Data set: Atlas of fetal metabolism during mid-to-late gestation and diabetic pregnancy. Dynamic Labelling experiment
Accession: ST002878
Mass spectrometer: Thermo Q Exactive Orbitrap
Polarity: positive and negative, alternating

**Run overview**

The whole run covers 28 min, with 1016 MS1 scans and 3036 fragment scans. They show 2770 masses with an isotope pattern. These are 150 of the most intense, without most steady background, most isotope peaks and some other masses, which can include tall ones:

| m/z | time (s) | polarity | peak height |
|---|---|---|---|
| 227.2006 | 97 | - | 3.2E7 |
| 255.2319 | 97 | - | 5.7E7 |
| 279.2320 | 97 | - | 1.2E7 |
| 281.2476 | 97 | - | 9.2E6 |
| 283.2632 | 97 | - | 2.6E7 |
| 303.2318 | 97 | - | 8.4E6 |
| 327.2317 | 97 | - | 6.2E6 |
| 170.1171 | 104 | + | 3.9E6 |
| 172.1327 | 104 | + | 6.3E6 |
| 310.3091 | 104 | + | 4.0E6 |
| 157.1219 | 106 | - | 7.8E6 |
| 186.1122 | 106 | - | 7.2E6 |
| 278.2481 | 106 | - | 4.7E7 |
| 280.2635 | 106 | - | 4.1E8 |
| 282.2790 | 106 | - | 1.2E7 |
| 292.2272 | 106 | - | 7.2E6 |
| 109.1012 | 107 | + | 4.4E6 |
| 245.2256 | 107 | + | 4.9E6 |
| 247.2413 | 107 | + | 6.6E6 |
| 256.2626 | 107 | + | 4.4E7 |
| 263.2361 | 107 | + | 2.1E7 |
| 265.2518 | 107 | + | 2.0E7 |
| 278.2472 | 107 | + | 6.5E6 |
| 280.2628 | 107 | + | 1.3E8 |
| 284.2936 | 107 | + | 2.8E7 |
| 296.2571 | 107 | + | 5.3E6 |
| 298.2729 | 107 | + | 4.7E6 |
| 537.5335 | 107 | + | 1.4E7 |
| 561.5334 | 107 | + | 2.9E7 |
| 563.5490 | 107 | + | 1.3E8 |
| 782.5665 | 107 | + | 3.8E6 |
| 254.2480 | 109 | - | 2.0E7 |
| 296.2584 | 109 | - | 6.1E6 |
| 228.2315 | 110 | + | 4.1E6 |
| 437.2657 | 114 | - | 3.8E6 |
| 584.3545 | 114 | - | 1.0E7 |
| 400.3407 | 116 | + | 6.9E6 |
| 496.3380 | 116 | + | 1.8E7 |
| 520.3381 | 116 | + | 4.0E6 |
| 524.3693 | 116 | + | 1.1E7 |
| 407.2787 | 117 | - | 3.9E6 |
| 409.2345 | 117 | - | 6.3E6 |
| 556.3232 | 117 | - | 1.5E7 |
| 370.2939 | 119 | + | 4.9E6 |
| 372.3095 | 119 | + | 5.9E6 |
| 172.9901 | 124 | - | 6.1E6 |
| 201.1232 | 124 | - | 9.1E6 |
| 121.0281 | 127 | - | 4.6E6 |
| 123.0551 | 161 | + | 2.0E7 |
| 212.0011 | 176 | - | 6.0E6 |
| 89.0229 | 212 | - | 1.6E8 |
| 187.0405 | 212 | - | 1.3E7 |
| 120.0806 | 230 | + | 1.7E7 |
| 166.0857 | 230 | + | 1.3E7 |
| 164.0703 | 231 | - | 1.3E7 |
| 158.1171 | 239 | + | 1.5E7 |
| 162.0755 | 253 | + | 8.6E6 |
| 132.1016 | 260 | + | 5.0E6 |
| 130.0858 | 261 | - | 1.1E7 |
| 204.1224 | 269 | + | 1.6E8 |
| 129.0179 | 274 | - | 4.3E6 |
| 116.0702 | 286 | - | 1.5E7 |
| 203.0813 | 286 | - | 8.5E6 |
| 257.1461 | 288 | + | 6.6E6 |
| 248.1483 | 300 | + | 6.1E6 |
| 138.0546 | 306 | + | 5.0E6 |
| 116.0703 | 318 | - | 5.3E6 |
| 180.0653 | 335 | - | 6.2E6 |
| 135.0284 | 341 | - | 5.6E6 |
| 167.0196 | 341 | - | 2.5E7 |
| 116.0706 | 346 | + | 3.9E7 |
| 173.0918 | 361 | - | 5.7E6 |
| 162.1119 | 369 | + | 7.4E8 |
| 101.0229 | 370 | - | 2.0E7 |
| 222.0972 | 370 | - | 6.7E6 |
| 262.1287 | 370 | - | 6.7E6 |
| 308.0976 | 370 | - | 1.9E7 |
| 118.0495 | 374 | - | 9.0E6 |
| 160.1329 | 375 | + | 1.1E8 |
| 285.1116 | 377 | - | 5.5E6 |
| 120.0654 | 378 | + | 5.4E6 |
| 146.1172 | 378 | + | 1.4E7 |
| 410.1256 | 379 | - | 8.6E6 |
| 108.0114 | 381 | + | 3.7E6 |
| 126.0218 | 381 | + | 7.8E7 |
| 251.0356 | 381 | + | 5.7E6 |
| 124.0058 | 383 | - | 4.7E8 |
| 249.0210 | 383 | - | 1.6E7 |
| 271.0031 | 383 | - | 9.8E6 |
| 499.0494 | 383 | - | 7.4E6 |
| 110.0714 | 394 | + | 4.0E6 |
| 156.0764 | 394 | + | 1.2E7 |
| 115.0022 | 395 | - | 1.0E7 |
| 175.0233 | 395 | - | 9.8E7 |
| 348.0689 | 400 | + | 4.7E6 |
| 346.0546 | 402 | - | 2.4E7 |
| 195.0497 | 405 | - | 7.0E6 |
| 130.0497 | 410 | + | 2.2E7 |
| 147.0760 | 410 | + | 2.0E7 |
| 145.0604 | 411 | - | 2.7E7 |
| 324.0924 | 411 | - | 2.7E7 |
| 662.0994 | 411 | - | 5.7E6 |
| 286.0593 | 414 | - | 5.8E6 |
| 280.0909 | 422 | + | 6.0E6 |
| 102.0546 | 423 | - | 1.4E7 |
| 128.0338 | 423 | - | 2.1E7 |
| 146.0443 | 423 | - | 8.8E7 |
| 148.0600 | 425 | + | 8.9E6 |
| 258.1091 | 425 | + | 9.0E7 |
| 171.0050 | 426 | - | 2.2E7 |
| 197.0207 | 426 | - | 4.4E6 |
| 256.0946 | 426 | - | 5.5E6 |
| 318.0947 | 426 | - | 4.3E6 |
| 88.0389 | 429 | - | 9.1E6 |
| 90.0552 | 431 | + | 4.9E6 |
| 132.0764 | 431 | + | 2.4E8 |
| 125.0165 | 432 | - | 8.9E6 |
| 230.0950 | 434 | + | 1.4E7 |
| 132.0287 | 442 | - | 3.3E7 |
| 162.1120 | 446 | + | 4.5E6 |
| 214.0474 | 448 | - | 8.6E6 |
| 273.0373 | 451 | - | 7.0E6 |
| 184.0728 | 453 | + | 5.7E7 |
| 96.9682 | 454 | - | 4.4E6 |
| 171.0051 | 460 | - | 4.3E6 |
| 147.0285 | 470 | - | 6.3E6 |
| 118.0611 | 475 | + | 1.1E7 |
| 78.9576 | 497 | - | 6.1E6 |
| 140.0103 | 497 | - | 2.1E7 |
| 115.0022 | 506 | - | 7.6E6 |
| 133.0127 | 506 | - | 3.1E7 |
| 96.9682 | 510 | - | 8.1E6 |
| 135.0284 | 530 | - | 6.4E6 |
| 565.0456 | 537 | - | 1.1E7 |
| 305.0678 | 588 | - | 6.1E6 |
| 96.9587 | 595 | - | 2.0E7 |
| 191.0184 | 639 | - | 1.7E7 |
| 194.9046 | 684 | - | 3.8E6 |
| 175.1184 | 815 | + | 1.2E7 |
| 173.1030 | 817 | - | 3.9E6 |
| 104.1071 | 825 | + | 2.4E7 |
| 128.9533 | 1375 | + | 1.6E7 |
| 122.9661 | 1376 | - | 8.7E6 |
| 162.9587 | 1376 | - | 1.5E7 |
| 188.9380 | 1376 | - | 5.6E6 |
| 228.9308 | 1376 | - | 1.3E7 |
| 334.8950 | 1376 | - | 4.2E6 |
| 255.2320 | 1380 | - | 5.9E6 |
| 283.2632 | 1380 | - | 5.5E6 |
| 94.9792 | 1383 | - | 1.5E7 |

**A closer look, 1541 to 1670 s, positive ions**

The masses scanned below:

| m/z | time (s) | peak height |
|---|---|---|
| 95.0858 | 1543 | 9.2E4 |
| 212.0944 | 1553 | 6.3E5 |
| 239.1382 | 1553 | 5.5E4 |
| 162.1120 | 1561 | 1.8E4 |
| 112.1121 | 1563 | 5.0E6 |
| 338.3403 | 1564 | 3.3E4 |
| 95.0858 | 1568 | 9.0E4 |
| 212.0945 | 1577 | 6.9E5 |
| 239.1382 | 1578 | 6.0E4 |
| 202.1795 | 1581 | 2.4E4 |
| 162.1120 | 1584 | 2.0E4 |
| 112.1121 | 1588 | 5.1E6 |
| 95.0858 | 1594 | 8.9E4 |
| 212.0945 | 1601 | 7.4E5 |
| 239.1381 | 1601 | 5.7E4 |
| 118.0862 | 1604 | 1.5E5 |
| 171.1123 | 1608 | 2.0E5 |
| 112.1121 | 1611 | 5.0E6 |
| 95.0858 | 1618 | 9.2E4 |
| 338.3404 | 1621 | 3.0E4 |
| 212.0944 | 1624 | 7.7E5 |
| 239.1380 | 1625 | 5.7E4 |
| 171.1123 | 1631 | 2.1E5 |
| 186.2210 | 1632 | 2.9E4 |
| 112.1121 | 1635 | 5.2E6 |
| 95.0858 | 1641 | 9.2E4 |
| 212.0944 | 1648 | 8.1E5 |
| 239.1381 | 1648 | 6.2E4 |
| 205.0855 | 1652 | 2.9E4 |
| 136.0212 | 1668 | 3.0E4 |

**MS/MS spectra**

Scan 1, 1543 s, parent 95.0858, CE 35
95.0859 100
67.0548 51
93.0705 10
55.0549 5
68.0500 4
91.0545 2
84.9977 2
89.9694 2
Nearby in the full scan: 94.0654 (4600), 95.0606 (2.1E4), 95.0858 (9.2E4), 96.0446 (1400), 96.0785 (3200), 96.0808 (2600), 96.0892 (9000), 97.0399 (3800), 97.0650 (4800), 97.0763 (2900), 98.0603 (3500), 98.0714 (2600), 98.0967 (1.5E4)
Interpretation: Ion formula C7H11+; adduct and structure open.
Annotated peaks:
- 95.0859: C7H11+ (precursor)
- 67.0548: C5H7+ (C2H4 lost)
- 55.0549: C4H7+ (C3H4 lost)

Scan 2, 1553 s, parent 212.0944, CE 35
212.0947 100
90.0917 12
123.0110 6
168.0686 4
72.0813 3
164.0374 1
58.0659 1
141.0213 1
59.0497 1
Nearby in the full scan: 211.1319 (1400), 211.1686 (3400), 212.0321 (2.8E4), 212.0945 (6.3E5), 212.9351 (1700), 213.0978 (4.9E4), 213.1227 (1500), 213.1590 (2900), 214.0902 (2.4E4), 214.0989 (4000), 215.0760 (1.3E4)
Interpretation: Ion formula C7H18NO4S+; adduct and structure open.
Annotated peaks:
- 212.0947: C7H18NO4S+ (precursor)
- 168.0686: C5H14NO3S+ (C2H4O lost)
- 164.0374: C5H10NO3S+
- 141.0213: C3H9O4S+ (C4H9N lost)
- 123.0110: C3H7O3S+ (C4H11NO lost)
- 90.0917: C4H12NO+ (C3H6O3S lost)
- 72.0813: C4H10N+ (C3H8O4S lost)
- 59.0497: C3H7O+ (C4H11NO3S lost)
- 58.0659: C3H8N+ (C4H10O4S lost)

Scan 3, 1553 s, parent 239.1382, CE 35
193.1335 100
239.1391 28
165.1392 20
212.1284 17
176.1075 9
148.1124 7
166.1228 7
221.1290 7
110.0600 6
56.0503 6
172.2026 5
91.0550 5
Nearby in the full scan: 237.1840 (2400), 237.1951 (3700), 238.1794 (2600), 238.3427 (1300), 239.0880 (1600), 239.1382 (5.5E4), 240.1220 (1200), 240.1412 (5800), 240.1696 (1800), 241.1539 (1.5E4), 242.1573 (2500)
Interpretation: Ion formula C12H19N2O3+; adduct and structure open.
Annotated peaks:
- 239.1391: C12H19N2O3+ (precursor)
- 221.1290: C12H17N2O2+ (H2O lost)
- 212.1284: C11H18NO3+ (HCN lost)
- 193.1335: C11H17N2O+ (CH2O2 lost)
- 176.1075: C11H14NO+ (CH5NO2 lost)
- 166.1228: C10H16NO+ (C2H3NO2 lost)
- 165.1392: C10H17N2+ (C2H2O3 lost)
- 148.1124: C10H14N+ (C2H5NO3 lost)
- 110.0600: C6H8NO+ (C6H11NO2 lost)
- 91.0550: C7H7+ (C5H12N2O3 lost)
- 56.0503: C3H6N+ (C9H13NO3 lost)
Candidates for C12H18N2O3 [M+H]+, with the chance of each:
- O=C(O)C1C2CNCC(C2)C2CCCC(=O)N21 0.04
- 2-amino-6-(2-formyl-5-methylpyrrol-1-yl)hexanoic acid, Cc1ccc(C=O)n1CCCCC(N)C(=O)O (in silico) 0.04
- O=C(O)C1CC2(CN1)CC1(CCCC1)NC2=O 0.03
- other 0.89

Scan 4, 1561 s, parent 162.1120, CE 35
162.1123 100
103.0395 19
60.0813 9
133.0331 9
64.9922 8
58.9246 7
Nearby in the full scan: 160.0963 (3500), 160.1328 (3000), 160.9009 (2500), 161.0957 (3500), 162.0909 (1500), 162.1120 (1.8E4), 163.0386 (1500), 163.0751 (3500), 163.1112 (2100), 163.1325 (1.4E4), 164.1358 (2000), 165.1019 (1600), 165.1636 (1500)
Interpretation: Ion formula C7H16NO3+; adduct and structure open.
Annotated peaks:
- 162.1123: C7H16NO3+ (precursor)
- 103.0395: C4H7O3+ (C3H9N lost)
- 60.0813: C3H10N+ (C4H6O3 lost)

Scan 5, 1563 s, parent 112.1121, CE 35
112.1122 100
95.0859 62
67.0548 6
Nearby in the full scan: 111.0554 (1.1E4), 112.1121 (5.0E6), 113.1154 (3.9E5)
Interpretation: Ion formula C7H14N+; adduct and structure open.
Annotated peaks:
- 112.1122: C7H14N+ (precursor)
- 95.0859: C7H11+ (NH3 lost)
- 67.0548: C5H7+ (C2H7N lost)

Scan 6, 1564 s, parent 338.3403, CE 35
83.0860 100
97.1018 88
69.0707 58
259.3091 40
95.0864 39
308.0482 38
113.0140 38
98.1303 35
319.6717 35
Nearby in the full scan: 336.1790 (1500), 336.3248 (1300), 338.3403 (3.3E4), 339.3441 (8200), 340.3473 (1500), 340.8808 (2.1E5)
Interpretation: Ion formula C22H44NO+; adduct and structure open.
Annotated peaks:
- 97.1018: C7H13+
- 95.0864: C7H11+
- 83.0860: C6H11+
- 69.0707: C5H9+

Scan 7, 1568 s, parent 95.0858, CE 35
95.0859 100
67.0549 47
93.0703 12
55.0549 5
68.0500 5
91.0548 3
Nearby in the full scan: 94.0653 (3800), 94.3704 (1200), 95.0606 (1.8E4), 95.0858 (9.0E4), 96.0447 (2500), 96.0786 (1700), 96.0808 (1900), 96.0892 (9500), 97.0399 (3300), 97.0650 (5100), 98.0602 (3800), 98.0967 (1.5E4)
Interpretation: Ion formula C7H11+; adduct and structure open.
Annotated peaks:
- 95.0859: C7H11+ (precursor)
- 67.0549: C5H7+ (C2H4 lost)
- 55.0549: C4H7+ (C3H4 lost)

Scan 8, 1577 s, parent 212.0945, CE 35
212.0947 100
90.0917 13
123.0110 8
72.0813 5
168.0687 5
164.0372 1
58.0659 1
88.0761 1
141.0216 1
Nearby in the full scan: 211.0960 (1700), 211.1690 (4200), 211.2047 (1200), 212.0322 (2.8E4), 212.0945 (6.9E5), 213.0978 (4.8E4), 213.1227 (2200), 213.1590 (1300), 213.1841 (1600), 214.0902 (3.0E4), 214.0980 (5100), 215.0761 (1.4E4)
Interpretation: Ion formula C7H18NO4S+; adduct and structure open.
Annotated peaks:
- 212.0947: C7H18NO4S+ (precursor)
- 168.0687: C5H14NO3S+ (C2H4O lost)
- 164.0372: C5H10NO3S+
- 141.0216: C3H9O4S+ (C4H9N lost)
- 123.0110: C3H7O3S+ (C4H11NO lost)
- 90.0917: C4H12NO+ (C3H6O3S lost)
- 88.0761: C4H10NO+ (C3H8O3S lost)
- 72.0813: C4H10N+ (C3H8O4S lost)
- 58.0659: C3H8N+ (C4H10O4S lost)

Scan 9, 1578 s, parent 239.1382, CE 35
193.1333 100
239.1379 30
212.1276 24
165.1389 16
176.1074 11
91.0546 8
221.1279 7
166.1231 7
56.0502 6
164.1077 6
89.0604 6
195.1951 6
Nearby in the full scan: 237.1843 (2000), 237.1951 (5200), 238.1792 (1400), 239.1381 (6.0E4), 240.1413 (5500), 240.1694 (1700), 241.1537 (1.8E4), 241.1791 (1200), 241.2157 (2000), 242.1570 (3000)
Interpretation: Ion formula C12H19N2O3+; adduct and structure open.
Annotated peaks:
- 239.1379: C12H19N2O3+ (precursor)
- 221.1279: C12H17N2O2+ (H2O lost)
- 212.1276: C11H18NO3+ (HCN lost)
- 193.1333: C11H17N2O+ (CH2O2 lost)
- 176.1074: C11H14NO+ (CH5NO2 lost)
- 166.1231: C10H16NO+ (C2H3NO2 lost)
- 165.1389: C10H17N2+ (C2H2O3 lost)
- 164.1077: C10H14NO+ (C2H5NO2 lost)
- 91.0546: C7H7+ (C5H12N2O3 lost)
- 56.0502: C3H6N+ (C9H13NO3 lost)
Candidates for C12H18N2O3 [M+H]+, with the chance of each:
- O=C(O)C1C2CNCC(C2)C2CCCC(=O)N21 0.04
- 2-amino-6-(2-formyl-5-methylpyrrol-1-yl)hexanoic acid, Cc1ccc(C=O)n1CCCCC(N)C(=O)O (in silico) 0.04
- O=C(O)C1CC2(CN1)CC1(CCCC1)NC2=O 0.03
- other 0.89

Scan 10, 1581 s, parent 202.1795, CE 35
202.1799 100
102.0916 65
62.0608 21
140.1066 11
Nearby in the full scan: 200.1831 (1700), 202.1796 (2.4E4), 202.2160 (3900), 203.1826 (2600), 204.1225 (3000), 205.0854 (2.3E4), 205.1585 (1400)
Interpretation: Ion formula C11H24NO2+; adduct and structure open.
Annotated peaks:
- 202.1799: C11H24NO2+ (precursor)
- 140.1066: C8H14NO+
- 102.0916: C5H12NO+ (C6H12O lost)
- 62.0608: C2H8NO+ (C9H16O lost)
Candidates for C11H23NO2 [M+H]+, with the chance of each:
- 4-Hydroxy-1-(2-hydroxyethyl)-2,2,6,6-tetramethylpiperidine, CC1(C)CC(O)CC(C)(C)N1CCO 0.46
- other 0.54

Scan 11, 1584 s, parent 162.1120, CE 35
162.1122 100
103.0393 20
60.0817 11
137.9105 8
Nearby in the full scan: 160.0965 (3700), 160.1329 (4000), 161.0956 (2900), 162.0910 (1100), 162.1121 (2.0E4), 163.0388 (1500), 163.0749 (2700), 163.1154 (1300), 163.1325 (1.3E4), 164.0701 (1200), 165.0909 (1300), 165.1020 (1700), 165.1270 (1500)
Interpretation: Ion formula C7H16NO3+; adduct and structure open.
Annotated peaks:
- 162.1122: C7H16NO3+ (precursor)
- 103.0393: C4H7O3+ (C3H9N lost)
- 60.0817: C3H10N+ (C4H6O3 lost)

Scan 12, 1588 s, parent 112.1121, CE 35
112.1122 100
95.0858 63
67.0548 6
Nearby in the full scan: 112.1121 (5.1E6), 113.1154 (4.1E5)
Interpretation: Ion formula C7H14N+; adduct and structure open.
Annotated peaks:
- 112.1122: C7H14N+ (precursor)
- 95.0858: C7H11+ (NH3 lost)
- 67.0548: C5H7+ (C2H7N lost)

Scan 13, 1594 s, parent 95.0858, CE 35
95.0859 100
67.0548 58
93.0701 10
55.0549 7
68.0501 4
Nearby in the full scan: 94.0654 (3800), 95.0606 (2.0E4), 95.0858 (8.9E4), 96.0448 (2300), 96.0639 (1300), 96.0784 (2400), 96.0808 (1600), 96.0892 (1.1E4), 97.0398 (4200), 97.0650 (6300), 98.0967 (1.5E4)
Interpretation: Ion formula C7H11+; adduct and structure open.
Annotated peaks:
- 95.0859: C7H11+ (precursor)
- 67.0548: C5H7+ (C2H4 lost)
- 55.0549: C4H7+ (C3H4 lost)

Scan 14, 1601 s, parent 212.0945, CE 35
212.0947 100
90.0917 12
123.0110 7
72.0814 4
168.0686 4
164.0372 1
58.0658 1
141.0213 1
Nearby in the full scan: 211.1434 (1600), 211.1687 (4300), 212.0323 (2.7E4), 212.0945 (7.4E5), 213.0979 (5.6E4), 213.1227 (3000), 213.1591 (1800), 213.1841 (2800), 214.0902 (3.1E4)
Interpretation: Ion formula C7H18NO4S+; adduct and structure open.
Annotated peaks:
- 212.0947: C7H18NO4S+ (precursor)
- 168.0686: C5H14NO3S+ (C2H4O lost)
- 164.0372: C5H10NO3S+
- 141.0213: C3H9O4S+ (C4H9N lost)
- 123.0110: C3H7O3S+ (C4H11NO lost)
- 90.0917: C4H12NO+ (C3H6O3S lost)
- 72.0814: C4H10N+ (C3H8O4S lost)
- 58.0658: C3H8N+ (C4H10O4S lost)

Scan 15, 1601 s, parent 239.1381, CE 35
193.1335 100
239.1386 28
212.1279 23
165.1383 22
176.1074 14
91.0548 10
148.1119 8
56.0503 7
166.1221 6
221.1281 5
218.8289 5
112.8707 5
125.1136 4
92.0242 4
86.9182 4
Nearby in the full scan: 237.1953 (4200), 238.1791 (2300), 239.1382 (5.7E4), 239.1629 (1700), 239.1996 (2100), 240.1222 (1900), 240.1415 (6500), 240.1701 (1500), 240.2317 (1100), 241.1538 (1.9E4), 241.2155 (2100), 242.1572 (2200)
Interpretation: Ion formula C12H19N2O3+; adduct and structure open.
Annotated peaks:
- 239.1386: C12H19N2O3+ (precursor)
- 221.1281: C12H17N2O2+ (H2O lost)
- 212.1279: C11H18NO3+ (HCN lost)
- 193.1335: C11H17N2O+ (CH2O2 lost)
- 176.1074: C11H14NO+ (CH5NO2 lost)
- 166.1221: C10H16NO+ (C2H3NO2 lost)
- 165.1383: C10H17N2+ (C2H2O3 lost)
- 148.1119: C10H14N+ (C2H5NO3 lost)
- 91.0548: C7H7+ (C5H12N2O3 lost)
- 56.0503: C3H6N+ (C9H13NO3 lost)
Candidates for C12H18N2O3 [M+H]+, with the chance of each:
- O=C(O)C1C2CNCC(C2)C2CCCC(=O)N21 0.04
- 2-amino-6-(2-formyl-5-methylpyrrol-1-yl)hexanoic acid, Cc1ccc(C=O)n1CCCCC(N)C(=O)O (in silico) 0.04
- O=C(O)C1CC2(CN1)CC1(CCCC1)NC2=O 0.03
- other 0.89

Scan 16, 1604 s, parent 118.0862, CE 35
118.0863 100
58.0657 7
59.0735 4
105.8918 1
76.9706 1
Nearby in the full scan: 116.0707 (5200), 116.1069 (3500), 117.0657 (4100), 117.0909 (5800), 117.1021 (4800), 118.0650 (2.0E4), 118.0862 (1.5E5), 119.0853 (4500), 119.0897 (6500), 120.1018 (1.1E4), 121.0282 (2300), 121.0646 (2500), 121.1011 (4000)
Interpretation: Ion formula C5H12NO2+; adduct and structure open.
Annotated peaks:
- 118.0863: C5H12NO2+ (precursor)
- 58.0657: C3H8N+ (C2H4O2 lost)

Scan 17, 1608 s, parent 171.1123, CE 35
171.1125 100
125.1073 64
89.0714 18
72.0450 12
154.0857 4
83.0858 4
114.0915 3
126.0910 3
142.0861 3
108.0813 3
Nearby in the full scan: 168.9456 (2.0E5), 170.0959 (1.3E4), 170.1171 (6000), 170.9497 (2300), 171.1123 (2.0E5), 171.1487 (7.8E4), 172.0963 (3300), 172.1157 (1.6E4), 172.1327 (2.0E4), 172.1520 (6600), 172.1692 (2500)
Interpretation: Ion formula C8H15N2O2+; adduct and structure open.
Annotated peaks:
- 171.1125: C8H15N2O2+ (precursor)
- 154.0857: C8H12NO2+ (NH3 lost)
- 142.0861: C7H12NO2+ (CH3N lost)
- 126.0910: C7H12NO+ (CH3NO lost)
- 125.1073: C7H13N2+ (CH2O2 lost)
- 114.0915: C6H12NO+ (C2H3NO lost)
- 108.0813: C7H10N+ (CH5NO2 lost)
- 89.0714: C3H9N2O+ (C5H6O lost)
- 83.0858: C6H11+ (C2H4N2O2 lost)
- 72.0450: C3H6NO+ (C5H9NO lost)

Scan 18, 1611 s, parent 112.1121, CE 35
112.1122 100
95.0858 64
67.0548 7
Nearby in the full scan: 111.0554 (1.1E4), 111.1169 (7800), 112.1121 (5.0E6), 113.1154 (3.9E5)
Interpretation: Ion formula C7H14N+; adduct and structure open.
Annotated peaks:
- 112.1122: C7H14N+ (precursor)
- 95.0858: C7H11+ (NH3 lost)
- 67.0548: C5H7+ (C2H7N lost)

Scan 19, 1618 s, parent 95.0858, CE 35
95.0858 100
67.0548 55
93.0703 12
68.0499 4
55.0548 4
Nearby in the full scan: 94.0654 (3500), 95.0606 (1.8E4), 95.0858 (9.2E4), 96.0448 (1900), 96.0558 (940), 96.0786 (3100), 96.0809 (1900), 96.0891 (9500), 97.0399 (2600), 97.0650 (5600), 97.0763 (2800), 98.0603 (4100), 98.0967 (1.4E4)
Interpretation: Ion formula C7H11+; adduct and structure open.
Annotated peaks:
- 95.0858: C7H11+ (precursor)
- 67.0548: C5H7+ (C2H4 lost)
- 55.0548: C4H7+ (C3H4 lost)

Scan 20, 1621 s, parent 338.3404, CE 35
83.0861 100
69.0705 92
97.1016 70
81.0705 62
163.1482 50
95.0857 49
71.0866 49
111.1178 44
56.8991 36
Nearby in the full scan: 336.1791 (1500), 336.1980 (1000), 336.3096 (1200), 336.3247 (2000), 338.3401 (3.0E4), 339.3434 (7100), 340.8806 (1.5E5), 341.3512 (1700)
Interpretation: Ion formula C22H44NO+; adduct and structure open.
Annotated peaks:
- 163.1482: C12H19+
- 111.1178: C8H15+
- 97.1016: C7H13+
- 95.0857: C7H11+
- 83.0861: C6H11+
- 81.0705: C6H9+
- 69.0705: C5H9+

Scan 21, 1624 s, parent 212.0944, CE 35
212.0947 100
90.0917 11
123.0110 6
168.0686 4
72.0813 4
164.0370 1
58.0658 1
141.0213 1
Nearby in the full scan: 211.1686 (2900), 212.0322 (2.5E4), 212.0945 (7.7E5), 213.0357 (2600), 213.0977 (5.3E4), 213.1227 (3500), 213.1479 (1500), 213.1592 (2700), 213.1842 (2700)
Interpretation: Ion formula C7H18NO4S+; adduct and structure open.
Annotated peaks:
- 212.0947: C7H18NO4S+ (precursor)
- 168.0686: C5H14NO3S+ (C2H4O lost)
- 164.0370: C5H10NO3S+
- 141.0213: C3H9O4S+ (C4H9N lost)
- 123.0110: C3H7O3S+ (C4H11NO lost)
- 90.0917: C4H12NO+ (C3H6O3S lost)
- 72.0813: C4H10N+ (C3H8O4S lost)
- 58.0658: C3H8N+ (C4H10O4S lost)

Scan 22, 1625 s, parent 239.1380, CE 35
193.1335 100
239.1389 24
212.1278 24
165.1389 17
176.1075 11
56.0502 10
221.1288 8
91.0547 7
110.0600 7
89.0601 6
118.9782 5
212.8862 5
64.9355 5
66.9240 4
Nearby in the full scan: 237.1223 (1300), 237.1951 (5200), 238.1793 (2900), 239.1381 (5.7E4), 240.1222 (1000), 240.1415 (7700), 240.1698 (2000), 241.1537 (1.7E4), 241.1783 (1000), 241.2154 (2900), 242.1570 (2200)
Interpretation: Ion formula C12H19N2O3+; adduct and structure open. Class: Carboxylic acids and derivatives.
Annotated peaks:
- 239.1389: C12H19N2O3+ (precursor)
- 221.1288: C12H17N2O2+ (H2O lost)
- 212.1278: C11H18NO3+ (HCN lost)
- 193.1335: C11H17N2O+ (CH2O2 lost)
- 176.1075: C11H14NO+ (CH5NO2 lost)
- 165.1389: C10H17N2+ (C2H2O3 lost)
- 110.0600: C6H8NO+ (C6H11NO2 lost)
- 91.0547: C7H7+ (C5H12N2O3 lost)
- 56.0502: C3H6N+ (C9H13NO3 lost)
Candidates for C12H18N2O3 [M+H]+, with the chance of each:
- O=C(O)C1C2CNCC(C2)C2CCCC(=O)N21 0.04
- 2-amino-6-(2-formyl-5-methylpyrrol-1-yl)hexanoic acid, Cc1ccc(C=O)n1CCCCC(N)C(=O)O (in silico) 0.04
- O=C(O)C1CC2(CN1)CC1(CCCC1)NC2=O 0.03
- other 0.89

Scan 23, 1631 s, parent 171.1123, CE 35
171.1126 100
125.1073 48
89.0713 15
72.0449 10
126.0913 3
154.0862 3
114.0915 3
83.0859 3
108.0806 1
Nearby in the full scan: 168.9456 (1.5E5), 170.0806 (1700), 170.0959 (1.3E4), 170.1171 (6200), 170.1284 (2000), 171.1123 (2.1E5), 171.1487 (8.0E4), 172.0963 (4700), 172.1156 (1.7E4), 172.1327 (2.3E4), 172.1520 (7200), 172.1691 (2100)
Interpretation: Ion formula C8H15N2O2+; adduct and structure open.
Annotated peaks:
- 171.1126: C8H15N2O2+ (precursor)
- 154.0862: C8H12NO2+ (NH3 lost)
- 126.0913: C7H12NO+ (CH3NO lost)
- 125.1073: C7H13N2+ (CH2O2 lost)
- 114.0915: C6H12NO+ (C2H3NO lost)
- 89.0713: C3H9N2O+ (C5H6O lost)
- 83.0859: C6H11+ (C2H4N2O2 lost)
- 72.0449: C3H6NO+ (C5H9NO lost)

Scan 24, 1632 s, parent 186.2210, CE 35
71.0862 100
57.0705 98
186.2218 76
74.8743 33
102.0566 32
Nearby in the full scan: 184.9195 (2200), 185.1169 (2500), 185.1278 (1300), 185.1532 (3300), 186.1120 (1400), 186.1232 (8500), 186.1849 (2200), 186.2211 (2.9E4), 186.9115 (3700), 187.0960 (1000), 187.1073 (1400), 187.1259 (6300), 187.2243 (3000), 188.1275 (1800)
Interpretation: Ion formula C12H28N+; adduct and structure open. Class: Organonitrogen compounds.
Annotated peaks:
- 186.2218: C12H28N+ (precursor)
- 71.0862: C5H11+ (C7H17N lost)
- 57.0705: C4H9+ (C8H19N lost)

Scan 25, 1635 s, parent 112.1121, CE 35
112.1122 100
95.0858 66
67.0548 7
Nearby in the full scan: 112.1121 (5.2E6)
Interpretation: Ion formula C7H14N+; adduct and structure open.
Annotated peaks:
- 112.1122: C7H14N+ (precursor)
- 95.0858: C7H11+ (NH3 lost)
- 67.0548: C5H7+ (C2H7N lost)

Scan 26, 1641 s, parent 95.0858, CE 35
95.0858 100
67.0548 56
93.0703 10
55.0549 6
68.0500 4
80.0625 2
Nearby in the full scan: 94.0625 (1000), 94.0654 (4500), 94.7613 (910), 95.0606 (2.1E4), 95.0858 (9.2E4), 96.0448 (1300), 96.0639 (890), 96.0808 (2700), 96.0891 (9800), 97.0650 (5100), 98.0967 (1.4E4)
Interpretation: Ion formula C7H11+; adduct and structure open. May be an in-source fragment.
Annotated peaks:
- 95.0858: C7H11+ (precursor)
- 67.0548: C5H7+ (C2H4 lost)
- 55.0549: C4H7+ (C3H4 lost)

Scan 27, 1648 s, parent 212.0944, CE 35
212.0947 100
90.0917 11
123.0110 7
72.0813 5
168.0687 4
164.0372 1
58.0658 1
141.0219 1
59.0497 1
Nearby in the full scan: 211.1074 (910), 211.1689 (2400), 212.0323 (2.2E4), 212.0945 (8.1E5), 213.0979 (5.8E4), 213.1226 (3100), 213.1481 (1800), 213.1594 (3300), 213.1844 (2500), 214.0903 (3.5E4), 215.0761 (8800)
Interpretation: Ion formula C7H18NO4S+; adduct and structure open. Class: Organic sulfonic acids and derivatives.
Annotated peaks:
- 212.0947: C7H18NO4S+ (precursor)
- 168.0687: C5H14NO3S+ (C2H4O lost)
- 164.0372: C5H10NO3S+
- 141.0219: C3H9O4S+ (C4H9N lost)
- 123.0110: C3H7O3S+ (C4H11NO lost)
- 90.0917: C4H12NO+ (C3H6O3S lost)
- 72.0813: C4H10N+ (C3H8O4S lost)
- 59.0497: C3H7O+ (C4H11NO3S lost)
- 58.0658: C3H8N+ (C4H10O4S lost)

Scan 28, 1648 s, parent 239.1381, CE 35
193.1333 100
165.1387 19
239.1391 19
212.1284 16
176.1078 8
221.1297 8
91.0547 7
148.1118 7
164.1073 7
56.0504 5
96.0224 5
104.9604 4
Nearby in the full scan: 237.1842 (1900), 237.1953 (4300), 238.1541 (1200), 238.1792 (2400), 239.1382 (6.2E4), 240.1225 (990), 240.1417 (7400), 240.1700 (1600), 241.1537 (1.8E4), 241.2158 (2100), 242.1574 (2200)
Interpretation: Ion formula C12H19N2O3+; adduct and structure open.
Annotated peaks:
- 239.1391: C12H19N2O3+ (precursor)
- 221.1297: C12H17N2O2+ (H2O lost)
- 212.1284: C11H18NO3+ (HCN lost)
- 193.1333: C11H17N2O+ (CH2O2 lost)
- 176.1078: C11H14NO+ (CH5NO2 lost)
- 165.1387: C10H17N2+ (C2H2O3 lost)
- 164.1073: C10H14NO+ (C2H5NO2 lost)
- 148.1118: C10H14N+ (C2H5NO3 lost)
- 91.0547: C7H7+ (C5H12N2O3 lost)
- 56.0504: C3H6N+ (C9H13NO3 lost)
Candidates for C12H18N2O3 [M+H]+, with the chance of each:
- O=C(O)C1C2CNCC(C2)C2CCCC(=O)N21 0.04
- 2-amino-6-(2-formyl-5-methylpyrrol-1-yl)hexanoic acid, Cc1ccc(C=O)n1CCCCC(N)C(=O)O (in silico) 0.04
- O=C(O)C1CC2(CN1)CC1(CCCC1)NC2=O 0.03
- other 0.89

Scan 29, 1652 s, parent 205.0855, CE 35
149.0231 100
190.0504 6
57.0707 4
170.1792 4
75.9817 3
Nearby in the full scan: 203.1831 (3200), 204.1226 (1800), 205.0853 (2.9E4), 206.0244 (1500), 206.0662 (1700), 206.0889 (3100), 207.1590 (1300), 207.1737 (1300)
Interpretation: Ion formula C12H13O3+; adduct and structure open.
Annotated peaks:
- 149.0231: C8H5O3+ (C4H8 lost)

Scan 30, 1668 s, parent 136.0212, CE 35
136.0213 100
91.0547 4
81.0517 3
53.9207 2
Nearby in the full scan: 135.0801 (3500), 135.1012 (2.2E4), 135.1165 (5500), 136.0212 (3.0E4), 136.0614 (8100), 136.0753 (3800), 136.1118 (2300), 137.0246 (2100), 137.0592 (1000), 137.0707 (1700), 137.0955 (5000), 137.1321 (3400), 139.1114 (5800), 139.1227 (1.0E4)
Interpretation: Best ion formula, uncertain: C7H6NS+.

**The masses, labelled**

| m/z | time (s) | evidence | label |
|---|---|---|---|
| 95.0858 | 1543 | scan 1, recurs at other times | C7H11+ (perhaps background, or a peak's tail) |
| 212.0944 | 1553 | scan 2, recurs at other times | C7H18NO4S+ (perhaps background, or a peak's tail) |
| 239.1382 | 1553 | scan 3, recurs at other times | C12H19N2O3+ (perhaps background, or a peak's tail) |
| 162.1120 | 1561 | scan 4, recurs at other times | C7H16NO3+ (perhaps background, or a peak's tail) |
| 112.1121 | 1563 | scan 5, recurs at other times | C7H14N+ (perhaps background, or a peak's tail) |
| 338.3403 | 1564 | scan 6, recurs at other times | C22H44NO+ (perhaps background, or a peak's tail) |
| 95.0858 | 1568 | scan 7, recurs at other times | C7H11+ (perhaps background, or a peak's tail) |
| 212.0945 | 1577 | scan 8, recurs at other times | C7H18NO4S+ (perhaps background, or a peak's tail) |
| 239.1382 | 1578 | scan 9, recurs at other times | C12H19N2O3+ (perhaps background, or a peak's tail) |
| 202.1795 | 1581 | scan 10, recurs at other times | C11H24NO2+ (perhaps background, or a peak's tail) |
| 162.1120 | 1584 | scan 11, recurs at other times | C7H16NO3+ (perhaps background, or a peak's tail) |
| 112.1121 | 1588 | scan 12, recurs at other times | C7H14N+ (perhaps background, or a peak's tail) |
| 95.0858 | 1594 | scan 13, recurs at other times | C7H11+ (perhaps background, or a peak's tail) |
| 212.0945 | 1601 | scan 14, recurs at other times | C7H18NO4S+ (perhaps background, or a peak's tail) |
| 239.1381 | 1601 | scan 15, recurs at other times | C12H19N2O3+ (perhaps background, or a peak's tail) |
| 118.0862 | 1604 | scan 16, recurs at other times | C5H12NO2+ (perhaps background, or a peak's tail) |
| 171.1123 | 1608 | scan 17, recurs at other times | C8H15N2O2+ (perhaps background, or a peak's tail) |
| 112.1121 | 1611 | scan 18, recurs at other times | C7H14N+ (perhaps background, or a peak's tail) |
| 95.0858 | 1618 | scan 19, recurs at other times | C7H11+ (perhaps background, or a peak's tail) |
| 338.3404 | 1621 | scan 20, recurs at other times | C22H44NO+ (perhaps background, or a peak's tail) |
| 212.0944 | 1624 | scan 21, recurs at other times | C7H18NO4S+ (perhaps background, or a peak's tail) |
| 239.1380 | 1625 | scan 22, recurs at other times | C12H19N2O3+ (perhaps background, or a peak's tail) |
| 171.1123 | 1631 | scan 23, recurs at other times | C8H15N2O2+ (perhaps background, or a peak's tail) |
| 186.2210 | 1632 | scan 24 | C12H28N+ |
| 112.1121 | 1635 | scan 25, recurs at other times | C7H14N+ (perhaps background, or a peak's tail) |
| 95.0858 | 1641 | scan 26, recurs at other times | C7H11+ (perhaps background, or a peak's tail) |
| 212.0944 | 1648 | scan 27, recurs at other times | C7H18NO4S+ (perhaps background, or a peak's tail) |
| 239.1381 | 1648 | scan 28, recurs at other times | C12H19N2O3+ (perhaps background, or a peak's tail) |
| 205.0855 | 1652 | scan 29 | C12H13O3+ |
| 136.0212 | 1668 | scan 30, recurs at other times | tentatively C7H6NS+ (perhaps background, or a peak's tail) |